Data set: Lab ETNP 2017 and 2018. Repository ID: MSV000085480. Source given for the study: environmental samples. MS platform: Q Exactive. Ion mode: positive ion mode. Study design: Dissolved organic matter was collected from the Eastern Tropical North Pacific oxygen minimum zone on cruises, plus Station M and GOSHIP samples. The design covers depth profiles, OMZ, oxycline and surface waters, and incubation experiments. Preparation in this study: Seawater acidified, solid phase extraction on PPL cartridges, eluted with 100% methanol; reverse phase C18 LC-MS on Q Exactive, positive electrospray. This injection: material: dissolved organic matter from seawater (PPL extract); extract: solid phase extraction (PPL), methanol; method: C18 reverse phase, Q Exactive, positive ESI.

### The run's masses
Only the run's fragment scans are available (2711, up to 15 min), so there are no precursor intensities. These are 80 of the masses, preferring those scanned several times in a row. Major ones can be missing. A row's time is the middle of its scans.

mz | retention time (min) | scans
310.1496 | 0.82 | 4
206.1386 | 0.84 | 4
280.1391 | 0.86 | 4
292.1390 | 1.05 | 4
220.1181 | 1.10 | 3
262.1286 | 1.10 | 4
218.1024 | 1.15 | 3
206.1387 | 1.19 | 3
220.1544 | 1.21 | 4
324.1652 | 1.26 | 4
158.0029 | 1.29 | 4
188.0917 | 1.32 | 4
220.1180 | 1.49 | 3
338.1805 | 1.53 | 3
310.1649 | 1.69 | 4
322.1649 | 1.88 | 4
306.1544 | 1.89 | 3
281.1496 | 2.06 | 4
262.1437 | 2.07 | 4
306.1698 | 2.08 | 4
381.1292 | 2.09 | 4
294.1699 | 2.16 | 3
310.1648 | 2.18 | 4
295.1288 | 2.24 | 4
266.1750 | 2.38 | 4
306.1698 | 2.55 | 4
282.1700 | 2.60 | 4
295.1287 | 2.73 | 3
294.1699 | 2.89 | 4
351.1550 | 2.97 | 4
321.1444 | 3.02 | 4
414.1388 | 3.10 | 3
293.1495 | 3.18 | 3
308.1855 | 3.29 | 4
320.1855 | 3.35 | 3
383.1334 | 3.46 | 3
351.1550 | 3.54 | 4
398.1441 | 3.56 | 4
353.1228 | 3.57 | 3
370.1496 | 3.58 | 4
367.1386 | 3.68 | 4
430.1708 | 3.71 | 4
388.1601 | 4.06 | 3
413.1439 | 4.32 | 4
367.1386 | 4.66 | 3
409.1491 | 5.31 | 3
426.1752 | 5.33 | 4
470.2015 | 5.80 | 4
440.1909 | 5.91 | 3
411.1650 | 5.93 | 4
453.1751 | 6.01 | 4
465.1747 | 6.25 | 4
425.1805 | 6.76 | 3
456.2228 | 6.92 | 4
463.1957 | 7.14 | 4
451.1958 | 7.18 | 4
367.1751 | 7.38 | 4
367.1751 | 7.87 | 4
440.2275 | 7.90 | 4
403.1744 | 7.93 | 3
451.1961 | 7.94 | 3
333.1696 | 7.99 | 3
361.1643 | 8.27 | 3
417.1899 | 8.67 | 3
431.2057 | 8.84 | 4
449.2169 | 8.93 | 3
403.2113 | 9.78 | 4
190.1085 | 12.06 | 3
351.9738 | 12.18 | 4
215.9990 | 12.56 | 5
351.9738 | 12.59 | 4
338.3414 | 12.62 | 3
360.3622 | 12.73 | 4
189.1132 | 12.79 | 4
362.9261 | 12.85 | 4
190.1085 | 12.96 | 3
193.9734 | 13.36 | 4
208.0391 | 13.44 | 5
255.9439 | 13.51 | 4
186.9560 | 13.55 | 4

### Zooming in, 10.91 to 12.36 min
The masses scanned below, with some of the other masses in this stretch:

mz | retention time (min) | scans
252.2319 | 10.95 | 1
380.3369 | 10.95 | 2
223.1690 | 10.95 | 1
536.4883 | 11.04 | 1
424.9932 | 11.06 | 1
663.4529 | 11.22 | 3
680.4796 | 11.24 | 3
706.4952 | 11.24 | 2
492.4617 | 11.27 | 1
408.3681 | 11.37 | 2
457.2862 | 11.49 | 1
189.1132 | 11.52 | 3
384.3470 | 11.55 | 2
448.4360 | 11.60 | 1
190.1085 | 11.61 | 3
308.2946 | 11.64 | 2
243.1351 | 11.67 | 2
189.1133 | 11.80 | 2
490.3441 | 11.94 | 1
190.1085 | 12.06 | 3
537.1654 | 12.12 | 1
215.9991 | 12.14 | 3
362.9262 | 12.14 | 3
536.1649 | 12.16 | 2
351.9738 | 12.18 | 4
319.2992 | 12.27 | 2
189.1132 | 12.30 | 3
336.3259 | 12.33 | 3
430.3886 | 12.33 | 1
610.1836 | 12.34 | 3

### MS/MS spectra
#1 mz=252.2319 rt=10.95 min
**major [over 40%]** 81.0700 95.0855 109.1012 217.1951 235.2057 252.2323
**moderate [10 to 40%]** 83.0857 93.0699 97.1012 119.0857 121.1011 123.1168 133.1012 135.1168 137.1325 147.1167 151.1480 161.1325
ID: Peaks explained: 235.2057 C16H27O+, 217.1951 C16H25+, 133.1012 C10H13+, 109.1012 C8H13+, 95.0855 C7H11+, 81.0700 C6H9+. Tentatively the lipid FA 16:2 amide (C16H29NO, [M+H]+). Confidence 0.53.

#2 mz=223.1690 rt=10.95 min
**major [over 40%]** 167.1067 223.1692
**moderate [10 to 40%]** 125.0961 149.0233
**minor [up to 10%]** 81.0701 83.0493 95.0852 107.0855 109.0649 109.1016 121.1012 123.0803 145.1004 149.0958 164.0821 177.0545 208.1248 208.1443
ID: Ion C14H23O2+, likely [M+H]+ of C14H22O2; structure open. Confidence 0.75.

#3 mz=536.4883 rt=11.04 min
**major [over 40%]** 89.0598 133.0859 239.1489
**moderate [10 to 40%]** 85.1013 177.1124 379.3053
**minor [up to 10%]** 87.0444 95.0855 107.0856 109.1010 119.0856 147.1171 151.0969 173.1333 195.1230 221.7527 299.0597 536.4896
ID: Ion C30H66NO6+, likely [M+NH4]+ of C30H62O6; structure open. Confidence 0.80.
Structure candidates for C30H62O6 [M+NH4]+, most likely first: CCCCCCCCCCOCCOCCOCCOCCOCCOCCCCCCCCCC (0.25) | CCCCCCCCCCCCCCCCCCCCOCCOCCOCCOCCOCCO (in silico) (0.10) | something else (0.65)

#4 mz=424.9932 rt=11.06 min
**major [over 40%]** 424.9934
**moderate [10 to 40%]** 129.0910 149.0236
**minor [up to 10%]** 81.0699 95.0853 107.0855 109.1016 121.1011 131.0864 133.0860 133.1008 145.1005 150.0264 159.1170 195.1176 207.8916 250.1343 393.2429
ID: Fragments with one fitting formula: 159.1170 C12H15+, 129.0910 C7H13O2+, 121.1011 C9H13+, 95.0853 C7H11+, 81.0699 C6H9+.

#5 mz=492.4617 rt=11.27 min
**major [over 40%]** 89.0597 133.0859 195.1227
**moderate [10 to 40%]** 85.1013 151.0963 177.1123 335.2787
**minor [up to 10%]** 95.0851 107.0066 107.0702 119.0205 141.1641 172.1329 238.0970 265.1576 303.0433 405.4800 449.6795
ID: Peaks explained: 195.1227 C8H19O5+, 85.1013 C6H13+. Tentative composition C28H62NO5+. Confidence 0.68. Likely class: Organooxygen compounds.
Structure candidates for C28H58O5 [M+NH4]+, most likely first: 1-[2-[2-[2-(2-decoxyethoxy)ethoxy]ethoxy]ethoxy]decane, CCCCCCCCCCOCCOCCOCCOCCOCCCCCCCCCC (0.27) | something else (0.73)

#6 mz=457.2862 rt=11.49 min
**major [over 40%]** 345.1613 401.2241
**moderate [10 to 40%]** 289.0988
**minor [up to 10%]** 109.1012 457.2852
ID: Fragment formulas: 401.2241 C24H34O3P+, 345.1613 C20H26O3P+. Ion C28H42O3P+, likely [M+H]+ of C28H41O3P; structure open. Confidence 0.71.
Structure candidates for C28H41O3P [M+H]+, most likely first: CC(C)(C)c1cc(C(C)(C)C)c2op(O)oc3c(C(C)(C)C)cc(C(C)(C)C)cc3c2c1 (0.27) | something else (0.73)

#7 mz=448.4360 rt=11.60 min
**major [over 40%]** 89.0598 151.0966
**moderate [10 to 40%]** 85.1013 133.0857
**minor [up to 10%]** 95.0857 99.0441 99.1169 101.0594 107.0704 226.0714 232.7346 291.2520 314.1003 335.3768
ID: Assigned ions: 151.0966 C6H15O4+, 107.0704 C4H11O3+, 85.1013 C6H13+. Ion C26H58NO4+, likely [M+NH4]+ of C26H54O4; structure open. Confidence 0.90. Likely class: Organooxygen compounds.

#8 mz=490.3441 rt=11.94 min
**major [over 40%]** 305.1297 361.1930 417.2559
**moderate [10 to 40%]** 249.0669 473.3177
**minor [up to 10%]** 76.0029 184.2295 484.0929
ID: Peaks explained: 473.3177 C29H46O3P+, 417.2559 C25H38O3P+, 361.1930 C21H30O3P+, 305.1297 C17H22O3P+, 249.0669 C13H14O3P+. Tentative composition C29H49NO3P+. Confidence 0.78. Likely class: Benzene and substituted derivatives.

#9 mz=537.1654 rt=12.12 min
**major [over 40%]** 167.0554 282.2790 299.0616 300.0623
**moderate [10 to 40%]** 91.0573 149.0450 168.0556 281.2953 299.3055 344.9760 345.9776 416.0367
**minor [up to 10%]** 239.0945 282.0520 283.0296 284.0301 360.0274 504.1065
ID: Fragments with one fitting formula: 168.0556 C10H6N3+, 149.0450 C5H9O5+.

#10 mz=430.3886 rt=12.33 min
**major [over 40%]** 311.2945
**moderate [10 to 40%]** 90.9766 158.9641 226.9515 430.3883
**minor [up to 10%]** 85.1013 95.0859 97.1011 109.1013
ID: [M]+ of C25H52NO4; a weak lead is bis(2-hydroxyethyl)-methyl-(2-octadecanoyloxyethyl)azanium, CCCCCCCCCCCCCCCCCC(=O)OCC[N+](C)(CCO)CCO or something close to it. A better scan would help confirm this. Confidence 0.56.

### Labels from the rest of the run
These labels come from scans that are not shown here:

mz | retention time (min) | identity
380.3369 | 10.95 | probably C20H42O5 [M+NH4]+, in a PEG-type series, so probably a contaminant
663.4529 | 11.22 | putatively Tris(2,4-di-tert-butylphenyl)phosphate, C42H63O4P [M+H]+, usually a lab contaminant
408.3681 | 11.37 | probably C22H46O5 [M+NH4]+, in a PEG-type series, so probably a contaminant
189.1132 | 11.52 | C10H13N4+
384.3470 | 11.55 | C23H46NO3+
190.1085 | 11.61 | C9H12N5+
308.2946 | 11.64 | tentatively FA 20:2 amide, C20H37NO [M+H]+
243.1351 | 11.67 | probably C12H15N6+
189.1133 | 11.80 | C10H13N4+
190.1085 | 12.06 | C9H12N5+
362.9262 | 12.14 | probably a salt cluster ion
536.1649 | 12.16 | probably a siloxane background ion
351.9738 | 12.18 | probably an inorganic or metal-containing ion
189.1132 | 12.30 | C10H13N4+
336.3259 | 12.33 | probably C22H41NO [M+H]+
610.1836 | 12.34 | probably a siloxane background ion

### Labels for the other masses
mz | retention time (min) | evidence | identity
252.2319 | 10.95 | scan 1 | tentatively FA 16:2 amide, C16H29NO [M+H]+
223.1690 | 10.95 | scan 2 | probably C14H22O2 [M+H]+
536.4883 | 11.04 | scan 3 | probably C30H62O6 [M+NH4]+
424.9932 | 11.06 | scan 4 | unlabelled
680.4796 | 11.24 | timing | probably [M+NH4]+ of the molecule that gives 663.4529 (putatively Tris(2,4-di-tert-butylphenyl)phosphate), usually a lab contaminant
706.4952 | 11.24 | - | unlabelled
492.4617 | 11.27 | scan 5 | tentatively C28H62NO5+
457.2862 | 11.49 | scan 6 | probably C28H41O3P [M+H]+
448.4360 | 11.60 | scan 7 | probably C26H54O4 [M+NH4]+
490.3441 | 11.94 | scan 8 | tentatively C29H49NO3P+
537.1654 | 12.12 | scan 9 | unlabelled
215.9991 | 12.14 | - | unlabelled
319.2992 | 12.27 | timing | probably [M+H-NH3]+ of the molecule that gives 336.3259 (C22H41NO)
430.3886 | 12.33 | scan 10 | tentatively bis(2-hydroxyethyl)-methyl-(2-octadecanoyloxyethyl)azanium or an isomer, C25H52NO4 [M]+, usually a lab contaminant

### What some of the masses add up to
- At 11.22 min, 2 masses probably come from one molecule, putatively Tris(2,4-di-tert-butylphenyl)phosphate (C42H63O4P), usually a lab contaminant: 663.4529 [M+H]+ and 680.4796 [M+NH4]+.
- At 12.33 min, 2 masses probably come from one molecule, C22H41NO: 336.3259 [M+H]+ and 319.2992 [M+H-NH3]+.